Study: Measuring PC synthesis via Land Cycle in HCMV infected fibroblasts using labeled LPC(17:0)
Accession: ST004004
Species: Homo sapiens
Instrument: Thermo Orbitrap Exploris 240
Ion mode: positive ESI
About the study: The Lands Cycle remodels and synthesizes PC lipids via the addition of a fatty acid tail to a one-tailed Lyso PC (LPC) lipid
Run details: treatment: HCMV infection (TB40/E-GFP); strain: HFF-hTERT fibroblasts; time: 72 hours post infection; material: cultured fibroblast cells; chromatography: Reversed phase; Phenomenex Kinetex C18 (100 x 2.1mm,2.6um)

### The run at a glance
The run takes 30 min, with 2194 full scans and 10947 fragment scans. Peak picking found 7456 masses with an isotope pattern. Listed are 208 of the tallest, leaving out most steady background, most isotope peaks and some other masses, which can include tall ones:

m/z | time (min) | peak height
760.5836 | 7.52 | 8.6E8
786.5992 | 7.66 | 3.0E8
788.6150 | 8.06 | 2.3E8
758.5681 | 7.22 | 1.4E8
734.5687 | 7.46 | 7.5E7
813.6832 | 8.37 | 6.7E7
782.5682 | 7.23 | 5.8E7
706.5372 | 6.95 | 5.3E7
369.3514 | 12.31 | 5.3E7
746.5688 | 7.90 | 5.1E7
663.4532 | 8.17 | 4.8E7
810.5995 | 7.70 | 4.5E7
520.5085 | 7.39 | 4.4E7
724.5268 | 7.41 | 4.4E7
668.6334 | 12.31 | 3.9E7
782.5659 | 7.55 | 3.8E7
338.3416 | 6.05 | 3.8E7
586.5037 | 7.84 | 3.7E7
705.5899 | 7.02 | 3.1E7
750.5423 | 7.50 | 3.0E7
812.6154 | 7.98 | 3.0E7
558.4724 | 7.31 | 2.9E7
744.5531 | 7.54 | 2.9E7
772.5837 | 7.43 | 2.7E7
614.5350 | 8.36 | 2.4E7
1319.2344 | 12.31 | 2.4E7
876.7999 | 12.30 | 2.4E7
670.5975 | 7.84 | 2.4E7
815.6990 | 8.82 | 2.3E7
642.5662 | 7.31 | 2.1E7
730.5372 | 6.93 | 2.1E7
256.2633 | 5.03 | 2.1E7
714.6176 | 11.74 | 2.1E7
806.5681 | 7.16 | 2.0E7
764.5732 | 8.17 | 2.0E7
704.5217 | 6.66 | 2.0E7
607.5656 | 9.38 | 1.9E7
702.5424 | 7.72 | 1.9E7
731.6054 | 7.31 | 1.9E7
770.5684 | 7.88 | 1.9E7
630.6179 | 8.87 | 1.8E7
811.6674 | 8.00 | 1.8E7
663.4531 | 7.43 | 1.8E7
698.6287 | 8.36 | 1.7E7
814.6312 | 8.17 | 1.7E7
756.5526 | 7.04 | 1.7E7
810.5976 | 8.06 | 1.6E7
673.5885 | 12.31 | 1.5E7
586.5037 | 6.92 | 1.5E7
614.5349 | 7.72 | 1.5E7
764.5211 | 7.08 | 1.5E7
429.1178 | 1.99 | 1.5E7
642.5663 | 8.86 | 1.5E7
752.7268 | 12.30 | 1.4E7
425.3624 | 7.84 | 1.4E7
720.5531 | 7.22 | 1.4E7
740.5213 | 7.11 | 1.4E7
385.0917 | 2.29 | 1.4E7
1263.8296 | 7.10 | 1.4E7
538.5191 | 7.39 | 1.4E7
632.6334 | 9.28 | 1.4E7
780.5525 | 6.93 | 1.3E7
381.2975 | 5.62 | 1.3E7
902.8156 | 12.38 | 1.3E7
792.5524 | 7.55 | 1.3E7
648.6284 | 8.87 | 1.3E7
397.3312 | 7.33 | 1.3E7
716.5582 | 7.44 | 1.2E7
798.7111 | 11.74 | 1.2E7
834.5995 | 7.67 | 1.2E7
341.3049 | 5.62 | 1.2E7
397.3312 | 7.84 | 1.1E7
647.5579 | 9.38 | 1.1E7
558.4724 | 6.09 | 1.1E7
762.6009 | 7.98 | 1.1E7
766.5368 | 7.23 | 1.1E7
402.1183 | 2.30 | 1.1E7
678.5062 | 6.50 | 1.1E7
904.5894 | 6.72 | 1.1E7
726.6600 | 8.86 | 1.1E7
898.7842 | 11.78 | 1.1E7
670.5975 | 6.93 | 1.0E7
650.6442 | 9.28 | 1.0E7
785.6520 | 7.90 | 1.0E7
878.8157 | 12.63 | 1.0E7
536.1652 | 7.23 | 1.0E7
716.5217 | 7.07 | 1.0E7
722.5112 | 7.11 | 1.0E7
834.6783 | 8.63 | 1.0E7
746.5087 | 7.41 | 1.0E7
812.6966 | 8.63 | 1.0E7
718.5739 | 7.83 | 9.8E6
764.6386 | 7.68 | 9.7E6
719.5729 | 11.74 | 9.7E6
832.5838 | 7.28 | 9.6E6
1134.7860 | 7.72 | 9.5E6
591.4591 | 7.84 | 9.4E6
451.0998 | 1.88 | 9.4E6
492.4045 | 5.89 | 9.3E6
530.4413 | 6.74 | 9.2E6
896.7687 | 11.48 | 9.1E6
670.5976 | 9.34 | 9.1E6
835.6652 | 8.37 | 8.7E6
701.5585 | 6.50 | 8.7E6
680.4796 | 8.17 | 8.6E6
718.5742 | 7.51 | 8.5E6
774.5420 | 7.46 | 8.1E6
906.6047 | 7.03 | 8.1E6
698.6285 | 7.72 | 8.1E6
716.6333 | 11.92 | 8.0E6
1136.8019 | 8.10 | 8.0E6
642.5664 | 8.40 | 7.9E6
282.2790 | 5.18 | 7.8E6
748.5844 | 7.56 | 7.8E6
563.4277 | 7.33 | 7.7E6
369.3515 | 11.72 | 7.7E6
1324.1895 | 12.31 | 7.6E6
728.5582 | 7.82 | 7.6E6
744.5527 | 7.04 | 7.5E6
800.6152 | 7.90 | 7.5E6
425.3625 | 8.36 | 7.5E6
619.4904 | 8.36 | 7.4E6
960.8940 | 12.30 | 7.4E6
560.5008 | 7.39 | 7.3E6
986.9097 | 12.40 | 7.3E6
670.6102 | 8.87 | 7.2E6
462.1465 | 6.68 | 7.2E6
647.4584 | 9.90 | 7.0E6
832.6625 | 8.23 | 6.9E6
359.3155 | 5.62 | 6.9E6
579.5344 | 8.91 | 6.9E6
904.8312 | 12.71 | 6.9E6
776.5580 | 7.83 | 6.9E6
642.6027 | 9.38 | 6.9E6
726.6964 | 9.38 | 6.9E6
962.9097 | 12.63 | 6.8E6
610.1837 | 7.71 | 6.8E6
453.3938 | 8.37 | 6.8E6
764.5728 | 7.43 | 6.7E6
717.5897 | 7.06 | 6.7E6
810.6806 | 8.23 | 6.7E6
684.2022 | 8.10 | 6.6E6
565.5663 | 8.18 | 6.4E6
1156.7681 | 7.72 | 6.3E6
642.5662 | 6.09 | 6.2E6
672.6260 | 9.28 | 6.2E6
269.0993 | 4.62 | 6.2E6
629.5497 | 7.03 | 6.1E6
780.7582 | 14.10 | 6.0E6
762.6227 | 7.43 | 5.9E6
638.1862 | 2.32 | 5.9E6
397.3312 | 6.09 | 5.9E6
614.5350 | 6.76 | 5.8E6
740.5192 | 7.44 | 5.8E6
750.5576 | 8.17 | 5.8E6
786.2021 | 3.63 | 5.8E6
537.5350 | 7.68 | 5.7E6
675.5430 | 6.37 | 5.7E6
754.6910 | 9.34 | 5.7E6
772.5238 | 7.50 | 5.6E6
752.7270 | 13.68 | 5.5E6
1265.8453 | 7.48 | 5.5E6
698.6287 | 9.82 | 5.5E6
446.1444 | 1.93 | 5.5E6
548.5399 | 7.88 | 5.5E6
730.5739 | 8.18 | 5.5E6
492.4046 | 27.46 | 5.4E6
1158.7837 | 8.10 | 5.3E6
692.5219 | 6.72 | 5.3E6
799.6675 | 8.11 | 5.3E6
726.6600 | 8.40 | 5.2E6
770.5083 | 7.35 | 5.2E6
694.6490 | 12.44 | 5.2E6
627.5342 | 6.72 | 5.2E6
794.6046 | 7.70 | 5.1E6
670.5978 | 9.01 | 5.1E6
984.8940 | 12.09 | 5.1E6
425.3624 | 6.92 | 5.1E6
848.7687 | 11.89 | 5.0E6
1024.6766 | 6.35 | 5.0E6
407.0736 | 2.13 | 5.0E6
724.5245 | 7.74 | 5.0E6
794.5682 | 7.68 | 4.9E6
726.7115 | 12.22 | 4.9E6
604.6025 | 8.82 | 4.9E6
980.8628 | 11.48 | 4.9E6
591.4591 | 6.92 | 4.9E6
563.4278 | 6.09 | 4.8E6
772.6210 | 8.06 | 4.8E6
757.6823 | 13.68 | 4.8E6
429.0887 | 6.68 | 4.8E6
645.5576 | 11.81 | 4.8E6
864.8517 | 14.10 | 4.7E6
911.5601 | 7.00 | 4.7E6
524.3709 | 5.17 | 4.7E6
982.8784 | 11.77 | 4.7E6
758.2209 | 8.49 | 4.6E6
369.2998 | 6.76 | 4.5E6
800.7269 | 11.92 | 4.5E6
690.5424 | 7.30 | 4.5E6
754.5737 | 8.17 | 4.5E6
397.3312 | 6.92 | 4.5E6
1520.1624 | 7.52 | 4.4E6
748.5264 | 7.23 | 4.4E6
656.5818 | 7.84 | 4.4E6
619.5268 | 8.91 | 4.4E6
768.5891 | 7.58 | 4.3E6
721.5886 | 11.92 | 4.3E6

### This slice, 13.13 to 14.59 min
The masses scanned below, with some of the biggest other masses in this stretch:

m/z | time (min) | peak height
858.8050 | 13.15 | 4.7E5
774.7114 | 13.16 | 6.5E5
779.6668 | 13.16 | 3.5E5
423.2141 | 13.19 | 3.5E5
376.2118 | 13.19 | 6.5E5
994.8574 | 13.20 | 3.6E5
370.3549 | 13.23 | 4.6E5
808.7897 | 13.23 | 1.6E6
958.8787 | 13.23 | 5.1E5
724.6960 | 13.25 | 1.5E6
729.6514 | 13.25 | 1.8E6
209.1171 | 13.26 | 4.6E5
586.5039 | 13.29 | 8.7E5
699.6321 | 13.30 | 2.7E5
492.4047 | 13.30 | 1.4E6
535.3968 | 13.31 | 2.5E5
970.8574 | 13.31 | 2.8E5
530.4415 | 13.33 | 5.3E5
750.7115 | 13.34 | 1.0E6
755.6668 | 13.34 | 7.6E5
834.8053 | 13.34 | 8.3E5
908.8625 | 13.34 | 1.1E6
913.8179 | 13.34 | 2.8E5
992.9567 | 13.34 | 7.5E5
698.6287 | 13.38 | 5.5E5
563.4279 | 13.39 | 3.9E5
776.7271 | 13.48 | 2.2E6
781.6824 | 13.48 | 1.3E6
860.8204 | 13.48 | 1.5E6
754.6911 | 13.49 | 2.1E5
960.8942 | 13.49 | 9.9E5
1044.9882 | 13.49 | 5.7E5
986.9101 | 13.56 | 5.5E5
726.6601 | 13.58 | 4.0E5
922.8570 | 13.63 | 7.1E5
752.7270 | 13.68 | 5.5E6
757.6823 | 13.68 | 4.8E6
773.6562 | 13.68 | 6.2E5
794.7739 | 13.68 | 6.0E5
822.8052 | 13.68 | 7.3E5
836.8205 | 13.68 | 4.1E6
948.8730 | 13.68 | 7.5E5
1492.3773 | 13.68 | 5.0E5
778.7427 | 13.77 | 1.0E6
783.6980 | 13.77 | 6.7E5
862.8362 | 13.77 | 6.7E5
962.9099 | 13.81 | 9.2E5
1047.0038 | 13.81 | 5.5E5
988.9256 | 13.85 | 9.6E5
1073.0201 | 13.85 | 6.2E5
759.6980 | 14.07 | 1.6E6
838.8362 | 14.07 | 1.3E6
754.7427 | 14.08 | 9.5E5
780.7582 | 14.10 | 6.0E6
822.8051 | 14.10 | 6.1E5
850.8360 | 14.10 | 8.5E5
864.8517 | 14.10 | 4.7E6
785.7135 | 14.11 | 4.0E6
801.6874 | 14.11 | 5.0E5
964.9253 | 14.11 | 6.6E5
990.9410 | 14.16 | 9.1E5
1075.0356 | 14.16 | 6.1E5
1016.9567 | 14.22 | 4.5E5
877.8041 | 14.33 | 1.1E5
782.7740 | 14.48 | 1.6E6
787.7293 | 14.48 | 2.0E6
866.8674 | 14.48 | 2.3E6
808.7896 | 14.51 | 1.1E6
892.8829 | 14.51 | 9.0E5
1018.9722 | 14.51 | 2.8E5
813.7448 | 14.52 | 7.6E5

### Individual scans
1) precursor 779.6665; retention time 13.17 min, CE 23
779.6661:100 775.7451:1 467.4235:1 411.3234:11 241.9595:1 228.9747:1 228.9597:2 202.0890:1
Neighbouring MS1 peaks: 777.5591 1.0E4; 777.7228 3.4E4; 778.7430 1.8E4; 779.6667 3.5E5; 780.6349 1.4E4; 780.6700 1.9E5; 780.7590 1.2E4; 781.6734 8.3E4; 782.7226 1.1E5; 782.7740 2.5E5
Tentatively the lipid CE 26:4 (C53H88O2, [M+Na]+). Another ion of the same compound would help confirm this.
Assigned peaks:
779.6661: precursor
411.3234: C26H44NaO2+

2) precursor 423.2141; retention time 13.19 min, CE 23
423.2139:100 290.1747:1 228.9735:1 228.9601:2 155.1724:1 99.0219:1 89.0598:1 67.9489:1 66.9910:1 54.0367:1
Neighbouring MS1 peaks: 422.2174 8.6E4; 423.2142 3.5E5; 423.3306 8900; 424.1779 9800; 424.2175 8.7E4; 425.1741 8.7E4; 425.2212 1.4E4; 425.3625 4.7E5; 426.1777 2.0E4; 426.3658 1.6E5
Ion formula probably C24H32NaO5+. Another ion of the same compound would help confirm this.

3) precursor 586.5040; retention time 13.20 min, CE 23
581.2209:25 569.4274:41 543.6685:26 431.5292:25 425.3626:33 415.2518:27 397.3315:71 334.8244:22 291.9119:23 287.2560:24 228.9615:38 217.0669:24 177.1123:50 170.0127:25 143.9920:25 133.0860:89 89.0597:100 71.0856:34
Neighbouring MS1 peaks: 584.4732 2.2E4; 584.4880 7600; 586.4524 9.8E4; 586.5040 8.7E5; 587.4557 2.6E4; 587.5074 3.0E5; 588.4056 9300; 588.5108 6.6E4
Ion formula probably C34H68NO6+.
Assigned peaks:
425.3626: C26H49O4+
397.3315: C24H45O4+
71.0856: C5H11+

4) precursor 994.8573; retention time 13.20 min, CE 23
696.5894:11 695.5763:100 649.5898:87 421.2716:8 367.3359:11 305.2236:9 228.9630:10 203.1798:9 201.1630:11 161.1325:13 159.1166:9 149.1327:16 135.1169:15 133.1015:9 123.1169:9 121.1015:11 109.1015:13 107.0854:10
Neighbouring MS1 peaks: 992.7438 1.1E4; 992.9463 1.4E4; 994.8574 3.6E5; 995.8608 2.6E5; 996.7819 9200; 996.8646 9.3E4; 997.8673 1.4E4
Unknown.

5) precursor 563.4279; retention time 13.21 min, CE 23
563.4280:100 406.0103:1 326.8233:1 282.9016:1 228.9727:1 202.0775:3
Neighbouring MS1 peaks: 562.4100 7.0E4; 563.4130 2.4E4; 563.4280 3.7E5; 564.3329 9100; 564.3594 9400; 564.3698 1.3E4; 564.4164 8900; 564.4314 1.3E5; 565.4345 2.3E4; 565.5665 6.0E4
Ion formula C32H60NaO6+; adduct and structure open. Another ion of the same compound would help confirm this.

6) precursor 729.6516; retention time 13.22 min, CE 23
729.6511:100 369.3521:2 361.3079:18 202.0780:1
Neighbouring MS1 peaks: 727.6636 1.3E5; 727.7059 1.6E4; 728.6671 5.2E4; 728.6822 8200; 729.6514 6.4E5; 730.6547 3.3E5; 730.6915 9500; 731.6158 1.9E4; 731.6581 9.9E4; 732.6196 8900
Tentatively the lipid CE 22:1 (C49H86O2, [M+Na]+). This scan alone may not settle the call.
Assigned peaks:
729.6511: precursor
369.3521: C27H45+
361.3079: C22H42NaO2+

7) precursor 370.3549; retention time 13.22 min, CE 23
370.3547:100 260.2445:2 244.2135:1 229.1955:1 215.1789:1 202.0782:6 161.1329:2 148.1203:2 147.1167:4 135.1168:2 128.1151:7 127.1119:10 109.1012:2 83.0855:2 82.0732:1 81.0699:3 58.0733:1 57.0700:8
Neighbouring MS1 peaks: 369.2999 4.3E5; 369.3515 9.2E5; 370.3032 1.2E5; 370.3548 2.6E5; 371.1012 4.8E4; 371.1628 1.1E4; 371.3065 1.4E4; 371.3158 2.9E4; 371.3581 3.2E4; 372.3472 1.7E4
Ion formula C27H45+; adduct and structure open. What was isolated is the M+1 isotope of that ion.

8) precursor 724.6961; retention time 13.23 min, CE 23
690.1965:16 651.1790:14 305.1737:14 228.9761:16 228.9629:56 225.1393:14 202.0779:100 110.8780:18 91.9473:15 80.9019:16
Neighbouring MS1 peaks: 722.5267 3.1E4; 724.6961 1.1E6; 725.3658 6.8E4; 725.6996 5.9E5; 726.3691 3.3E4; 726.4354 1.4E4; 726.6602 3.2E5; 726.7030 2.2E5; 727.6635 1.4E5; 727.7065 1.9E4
Comes out with scan 6, and together they fit one molecule, C49H86O2, as [M+Na]+ there and [M+NH4]+ here. The ion is then C49H90NO2+.

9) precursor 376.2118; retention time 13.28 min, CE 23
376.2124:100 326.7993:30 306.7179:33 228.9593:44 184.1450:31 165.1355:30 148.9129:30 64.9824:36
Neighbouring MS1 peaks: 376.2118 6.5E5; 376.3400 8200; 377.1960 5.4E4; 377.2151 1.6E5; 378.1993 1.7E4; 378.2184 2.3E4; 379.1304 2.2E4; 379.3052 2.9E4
Ion formula probably C21H30NO5+. This scan alone may not settle the call. Some main peaks are unassigned, so the spectrum may be mixed.

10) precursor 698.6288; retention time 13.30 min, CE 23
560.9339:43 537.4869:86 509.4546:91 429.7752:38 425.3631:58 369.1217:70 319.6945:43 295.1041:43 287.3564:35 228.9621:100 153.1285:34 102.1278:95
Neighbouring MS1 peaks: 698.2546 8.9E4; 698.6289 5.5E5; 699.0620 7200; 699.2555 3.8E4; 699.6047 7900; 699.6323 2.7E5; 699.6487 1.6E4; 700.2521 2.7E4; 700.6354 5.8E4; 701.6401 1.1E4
Ion formula C42H84NO6+; adduct and structure open.

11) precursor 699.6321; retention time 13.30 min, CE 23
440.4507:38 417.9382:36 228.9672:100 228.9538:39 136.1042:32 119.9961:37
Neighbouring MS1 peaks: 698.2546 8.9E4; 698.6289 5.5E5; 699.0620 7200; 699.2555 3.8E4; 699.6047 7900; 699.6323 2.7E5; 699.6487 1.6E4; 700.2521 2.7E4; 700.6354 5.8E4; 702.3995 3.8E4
Ion formula C42H84NO6+; adduct and structure open. What was isolated is the M+1 isotope of that ion.

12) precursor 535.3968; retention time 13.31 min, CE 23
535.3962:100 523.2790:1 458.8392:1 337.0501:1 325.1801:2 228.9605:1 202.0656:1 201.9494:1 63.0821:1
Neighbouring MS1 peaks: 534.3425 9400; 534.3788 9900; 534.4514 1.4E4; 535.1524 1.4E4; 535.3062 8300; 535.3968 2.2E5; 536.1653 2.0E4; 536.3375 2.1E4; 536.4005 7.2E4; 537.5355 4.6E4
Ion formula probably C30H56NaO6+. Another ion of the same compound would help confirm this.

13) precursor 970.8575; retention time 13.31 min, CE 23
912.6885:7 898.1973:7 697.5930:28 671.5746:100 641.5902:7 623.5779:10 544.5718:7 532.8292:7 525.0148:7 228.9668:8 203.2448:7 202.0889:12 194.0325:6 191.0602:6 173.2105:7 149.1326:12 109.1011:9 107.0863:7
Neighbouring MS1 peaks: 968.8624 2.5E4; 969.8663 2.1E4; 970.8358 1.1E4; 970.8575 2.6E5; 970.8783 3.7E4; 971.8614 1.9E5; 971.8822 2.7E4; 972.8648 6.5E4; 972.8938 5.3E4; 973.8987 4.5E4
Not annotated.

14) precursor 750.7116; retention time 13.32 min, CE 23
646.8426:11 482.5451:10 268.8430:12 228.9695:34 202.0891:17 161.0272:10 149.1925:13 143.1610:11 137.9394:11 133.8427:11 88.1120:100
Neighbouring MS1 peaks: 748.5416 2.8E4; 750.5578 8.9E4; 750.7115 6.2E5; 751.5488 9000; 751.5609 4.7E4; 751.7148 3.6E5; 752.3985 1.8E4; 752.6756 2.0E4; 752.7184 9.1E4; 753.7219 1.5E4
Ion formula probably C51H92NO2+. Some main peaks are unassigned, so the spectrum may be mixed.

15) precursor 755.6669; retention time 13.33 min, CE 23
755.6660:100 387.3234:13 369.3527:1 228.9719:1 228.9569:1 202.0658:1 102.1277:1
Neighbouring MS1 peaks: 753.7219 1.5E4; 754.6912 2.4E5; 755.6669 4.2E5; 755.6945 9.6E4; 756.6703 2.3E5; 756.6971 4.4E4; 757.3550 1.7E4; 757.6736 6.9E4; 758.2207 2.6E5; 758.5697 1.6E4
Ion formula probably C51H88NaO2+. Another ion of the same compound would help confirm this.
Assigned peaks:
755.6660: precursor
387.3234: C24H44NaO2+
369.3527: C27H45+

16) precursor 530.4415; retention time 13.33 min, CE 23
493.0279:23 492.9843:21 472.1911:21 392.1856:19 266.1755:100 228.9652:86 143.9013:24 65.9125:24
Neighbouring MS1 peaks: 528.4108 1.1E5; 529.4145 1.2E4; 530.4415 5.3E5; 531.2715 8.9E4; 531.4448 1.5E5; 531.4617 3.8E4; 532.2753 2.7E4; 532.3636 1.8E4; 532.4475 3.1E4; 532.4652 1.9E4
Ion formula C30H60NO6+; adduct and structure open. This scan alone may not settle the call. Some main peaks are unassigned, so the spectrum may be mixed.

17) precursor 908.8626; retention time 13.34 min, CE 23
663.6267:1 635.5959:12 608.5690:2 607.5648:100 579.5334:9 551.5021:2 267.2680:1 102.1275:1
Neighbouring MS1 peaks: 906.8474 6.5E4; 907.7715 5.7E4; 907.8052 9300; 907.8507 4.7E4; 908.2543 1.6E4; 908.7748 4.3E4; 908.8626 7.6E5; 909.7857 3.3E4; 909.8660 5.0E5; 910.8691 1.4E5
Level 3: TG 54:0 | C57H110O6 | [M+NH4]+.
Assigned peaks:
635.5959: C41H79O4+
607.5648: C39H75O4+
579.5334: C37H71O4+

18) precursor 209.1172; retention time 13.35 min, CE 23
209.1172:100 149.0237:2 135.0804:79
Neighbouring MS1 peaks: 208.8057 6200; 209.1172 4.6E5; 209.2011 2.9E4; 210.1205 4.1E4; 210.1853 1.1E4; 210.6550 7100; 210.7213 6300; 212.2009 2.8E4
Ion C12H17O3+, likely [M+H]+ of C12H16O3; structure open.
Assigned peaks:
209.1172: precursor
135.0804: C9H11O+ (loss of C3H6O2)

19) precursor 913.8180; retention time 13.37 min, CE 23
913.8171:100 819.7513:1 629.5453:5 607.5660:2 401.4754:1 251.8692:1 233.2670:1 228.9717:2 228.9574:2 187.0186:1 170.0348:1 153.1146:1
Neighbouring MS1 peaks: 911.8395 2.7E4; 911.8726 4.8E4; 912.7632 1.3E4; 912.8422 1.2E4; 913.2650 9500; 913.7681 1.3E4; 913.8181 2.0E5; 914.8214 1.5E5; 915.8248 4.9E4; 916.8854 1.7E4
Comes out with scan 17, and the two masses fit one molecule, C57H110O6, as [M+NH4]+ there and [M+Na]+ here. So this ion is probably C57H110NaO6+.

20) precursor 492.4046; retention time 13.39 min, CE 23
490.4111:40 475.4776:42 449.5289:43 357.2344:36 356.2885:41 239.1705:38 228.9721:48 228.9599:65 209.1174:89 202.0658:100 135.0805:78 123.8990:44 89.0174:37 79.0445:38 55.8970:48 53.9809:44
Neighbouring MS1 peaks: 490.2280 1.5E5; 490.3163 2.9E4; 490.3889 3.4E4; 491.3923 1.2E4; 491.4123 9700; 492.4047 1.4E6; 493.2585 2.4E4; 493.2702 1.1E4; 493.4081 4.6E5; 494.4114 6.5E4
Ion formula probably C30H54NO4+. Some main peaks are unassigned, so the spectrum may be mixed.

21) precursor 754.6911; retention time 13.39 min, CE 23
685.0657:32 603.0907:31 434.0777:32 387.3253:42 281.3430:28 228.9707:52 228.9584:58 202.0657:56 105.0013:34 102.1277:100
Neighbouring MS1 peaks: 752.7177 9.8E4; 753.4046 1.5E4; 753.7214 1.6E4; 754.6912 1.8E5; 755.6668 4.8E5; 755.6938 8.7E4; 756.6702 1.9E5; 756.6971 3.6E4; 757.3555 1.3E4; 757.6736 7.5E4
Ion formula probably C46H92NO6+. Some main peaks are unassigned, so the spectrum may be mixed.

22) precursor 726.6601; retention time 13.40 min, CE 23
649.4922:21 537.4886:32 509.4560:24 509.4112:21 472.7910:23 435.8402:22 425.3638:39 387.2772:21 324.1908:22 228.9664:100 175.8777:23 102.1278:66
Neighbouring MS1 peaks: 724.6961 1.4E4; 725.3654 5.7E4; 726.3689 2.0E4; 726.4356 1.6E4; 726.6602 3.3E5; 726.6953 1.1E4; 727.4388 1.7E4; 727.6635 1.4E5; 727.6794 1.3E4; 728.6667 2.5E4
Ion formula probably C44H88NO6+.

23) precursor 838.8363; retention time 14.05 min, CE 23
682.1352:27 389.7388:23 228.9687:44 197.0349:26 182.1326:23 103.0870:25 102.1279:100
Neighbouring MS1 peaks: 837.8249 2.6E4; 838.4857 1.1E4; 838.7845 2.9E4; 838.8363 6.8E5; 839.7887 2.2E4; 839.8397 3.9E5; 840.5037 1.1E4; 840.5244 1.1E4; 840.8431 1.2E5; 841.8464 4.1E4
Unknown.

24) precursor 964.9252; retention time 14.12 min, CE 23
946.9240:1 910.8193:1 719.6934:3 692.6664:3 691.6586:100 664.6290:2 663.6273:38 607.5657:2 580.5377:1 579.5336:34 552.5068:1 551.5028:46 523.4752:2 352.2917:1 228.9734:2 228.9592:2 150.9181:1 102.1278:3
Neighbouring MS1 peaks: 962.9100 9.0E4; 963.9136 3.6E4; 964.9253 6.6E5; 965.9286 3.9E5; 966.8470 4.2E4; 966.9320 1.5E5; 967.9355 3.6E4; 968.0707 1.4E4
[M+NH4]+ of TG 58:0, C61H118O6 (rule-based lipid annotation).
Assigned peaks:
691.6586: C45H87O4+
663.6273: C43H83O4+
579.5336: C37H71O4+
551.5028: C35H67O4+

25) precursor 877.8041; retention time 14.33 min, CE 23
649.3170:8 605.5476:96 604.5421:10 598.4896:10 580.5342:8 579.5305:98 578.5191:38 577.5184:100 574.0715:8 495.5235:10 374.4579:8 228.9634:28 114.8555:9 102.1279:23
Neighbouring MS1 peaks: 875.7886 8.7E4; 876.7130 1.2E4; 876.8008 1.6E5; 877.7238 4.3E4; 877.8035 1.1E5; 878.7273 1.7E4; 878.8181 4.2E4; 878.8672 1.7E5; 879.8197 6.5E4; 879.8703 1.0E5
Ion formula C55H106NO6+; adduct and structure open. What was isolated is the M+1 isotope of that ion.

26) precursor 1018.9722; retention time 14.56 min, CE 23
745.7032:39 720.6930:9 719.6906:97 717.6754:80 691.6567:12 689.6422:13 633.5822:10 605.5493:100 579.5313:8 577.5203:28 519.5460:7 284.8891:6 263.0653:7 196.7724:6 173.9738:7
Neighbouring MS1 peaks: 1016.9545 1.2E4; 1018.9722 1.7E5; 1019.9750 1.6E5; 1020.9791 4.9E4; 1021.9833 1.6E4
triacylglycerol; TG 62:1; C65H124O6; [M+NH4]+.
Assigned peaks:
719.6906: C47H91O4+
717.6754: C47H89O4+
689.6422: C45H85O4+
633.5822: C41H77O4+
605.5493: C39H73O4+
577.5203: C37H69O4+

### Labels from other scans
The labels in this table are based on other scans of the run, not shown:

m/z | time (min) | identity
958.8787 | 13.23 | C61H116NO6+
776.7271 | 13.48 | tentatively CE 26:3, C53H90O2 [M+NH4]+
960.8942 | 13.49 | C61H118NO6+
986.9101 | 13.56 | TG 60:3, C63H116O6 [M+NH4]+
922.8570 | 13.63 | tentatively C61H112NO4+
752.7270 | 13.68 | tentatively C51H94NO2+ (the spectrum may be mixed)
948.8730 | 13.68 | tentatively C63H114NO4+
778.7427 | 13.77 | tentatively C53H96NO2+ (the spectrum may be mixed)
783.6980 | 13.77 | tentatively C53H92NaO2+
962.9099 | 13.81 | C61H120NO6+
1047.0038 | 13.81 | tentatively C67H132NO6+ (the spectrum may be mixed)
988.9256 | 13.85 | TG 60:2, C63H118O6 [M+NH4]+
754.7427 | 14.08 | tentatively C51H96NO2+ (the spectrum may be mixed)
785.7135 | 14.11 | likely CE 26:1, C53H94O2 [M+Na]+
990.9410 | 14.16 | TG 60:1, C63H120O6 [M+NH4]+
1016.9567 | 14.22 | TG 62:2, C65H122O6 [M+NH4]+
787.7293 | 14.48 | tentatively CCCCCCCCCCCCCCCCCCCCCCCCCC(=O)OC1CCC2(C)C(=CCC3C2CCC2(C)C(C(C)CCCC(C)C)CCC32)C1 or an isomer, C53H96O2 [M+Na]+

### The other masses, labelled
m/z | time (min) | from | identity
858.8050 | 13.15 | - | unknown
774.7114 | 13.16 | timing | probably [M+NH4]+ of the molecule that gives 779.6668 (tentatively CE 26:4)
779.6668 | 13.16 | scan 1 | tentatively CE 26:4, C53H88O2 [M+Na]+
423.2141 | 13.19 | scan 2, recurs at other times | tentatively C24H32NaO5+ (perhaps background, or a peak's tail)
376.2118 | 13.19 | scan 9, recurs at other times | tentatively C21H30NO5+ (the spectrum may be mixed) (perhaps background, or a peak's tail)
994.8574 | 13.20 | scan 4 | unknown
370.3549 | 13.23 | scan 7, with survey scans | probably an isotope peak of 369.3516
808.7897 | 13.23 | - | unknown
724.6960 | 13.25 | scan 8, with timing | probably [M+NH4]+ of the molecule that gives 729.6514 (tentatively CE 22:1)
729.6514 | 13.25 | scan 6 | tentatively CE 22:1, C49H86O2 [M+Na]+
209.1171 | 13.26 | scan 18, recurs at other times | probably C12H16O3 [M+H]+ (perhaps background, or a peak's tail)
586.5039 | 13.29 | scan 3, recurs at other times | tentatively C34H68NO6+ (perhaps background, or a peak's tail)
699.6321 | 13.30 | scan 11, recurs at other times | perhaps an isotope peak of C42H84NO6+ (perhaps background, or a peak's tail)
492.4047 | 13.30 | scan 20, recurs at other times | tentatively C30H54NO4+ (the spectrum may be mixed) (perhaps background, or a peak's tail)
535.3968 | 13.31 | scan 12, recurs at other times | tentatively C30H56NaO6+ (perhaps background, or a peak's tail)
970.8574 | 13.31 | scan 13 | unknown
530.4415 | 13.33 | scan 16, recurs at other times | probably C30H60NO6+ (the spectrum may be mixed) (perhaps background, or a peak's tail)
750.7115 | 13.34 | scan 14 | tentatively C51H92NO2+ (the spectrum may be mixed)
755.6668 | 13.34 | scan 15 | tentatively C51H88NaO2+
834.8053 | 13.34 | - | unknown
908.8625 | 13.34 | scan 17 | TG 54:0, C57H110O6 [M+NH4]+
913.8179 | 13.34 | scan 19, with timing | probably [M+Na]+ of the molecule that gives 908.8625 (TG 54:0)
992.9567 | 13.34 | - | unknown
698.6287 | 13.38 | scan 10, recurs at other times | probably C42H84NO6+ (perhaps background, or a peak's tail)
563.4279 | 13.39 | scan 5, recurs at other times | probably C32H60NaO6+ (perhaps background, or a peak's tail)
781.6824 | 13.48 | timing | probably [M+Na]+ of the molecule that gives 776.7271 (tentatively CE 26:3)
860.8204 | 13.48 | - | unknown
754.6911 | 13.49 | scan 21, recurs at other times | tentatively C46H92NO6+ (the spectrum may be mixed) (perhaps background, or a peak's tail)
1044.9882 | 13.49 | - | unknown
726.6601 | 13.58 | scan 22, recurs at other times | tentatively C44H88NO6+ (perhaps background, or a peak's tail)
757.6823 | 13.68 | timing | probably [M+Na]+ of the molecule that gives 752.7270 (tentatively C51H90O2)
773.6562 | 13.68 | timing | probably [M+K]+ of the molecule that gives 752.7270 (tentatively C51H90O2)
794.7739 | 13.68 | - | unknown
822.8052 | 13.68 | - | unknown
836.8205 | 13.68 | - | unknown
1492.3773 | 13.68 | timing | probably [2M+Na]+ of the molecule that gives 752.7270 (tentatively C51H90O2)
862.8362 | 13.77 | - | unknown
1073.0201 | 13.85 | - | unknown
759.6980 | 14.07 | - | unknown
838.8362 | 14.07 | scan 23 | unknown
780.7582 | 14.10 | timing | probably [M+NH4]+ of the molecule that gives 785.7135 (likely CE 26:1)
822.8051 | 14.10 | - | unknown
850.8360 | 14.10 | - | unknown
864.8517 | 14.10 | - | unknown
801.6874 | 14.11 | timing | probably [M+K]+ of the molecule that gives 785.7135 (likely CE 26:1)
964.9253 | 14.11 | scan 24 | TG 58:0, C61H118O6 [M+NH4]+
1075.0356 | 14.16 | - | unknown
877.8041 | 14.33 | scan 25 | perhaps an isotope peak of C55H106NO6+
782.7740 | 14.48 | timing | probably [M+NH4]+ of the molecule that gives 787.7293 (C53H96O2)
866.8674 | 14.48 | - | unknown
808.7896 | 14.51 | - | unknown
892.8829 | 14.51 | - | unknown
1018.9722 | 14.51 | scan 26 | TG 62:1, C65H124O6 [M+NH4]+
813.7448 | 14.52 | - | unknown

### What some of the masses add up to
- At 13.16 min, 2 masses probably come from one molecule, tentatively CE 26:4 (C53H88O2): 779.6668 [M+Na]+ and 774.7114 [M+NH4]+.
- At 13.25 min, 2 masses probably come from one molecule, tentatively CE 22:1 (C49H86O2): 729.6514 [M+Na]+ and 724.6960 [M+NH4]+.
- At 13.34 min, 2 masses probably come from one molecule, TG 54:0 (C57H110O6): 908.8625 [M+NH4]+ and 913.8179 [M+Na]+.
- At 13.48 min, 2 masses probably come from one molecule, tentatively CE 26:3 (C53H90O2): 776.7271 [M+NH4]+ and 781.6824 [M+Na]+.
- At 13.68 min, 4 masses probably come from one molecule, C51H90O2: 752.7270 [M+NH4]+, 757.6823 [M+Na]+, 773.6562 [M+K]+ and 1492.3773 [2M+Na]+.
- At 14.11 min, 3 masses probably come from one molecule, likely CE 26:1 (C53H94O2): 785.7135 [M+Na]+, 780.7582 [M+NH4]+ and 801.6874 [M+K]+.
- At 14.48 min, 2 masses probably come from one molecule, tentatively CCCCCCCCCCCCCCCCCCCCCCCCCC(=O)OC1CCC2(C)C(=CCC3C2CCC2(C)C(C(C)CCCC(C)C)CCC32)C1 or an isomer (C53H96O2): 787.7293 [M+Na]+ and 782.7740 [M+NH4]+.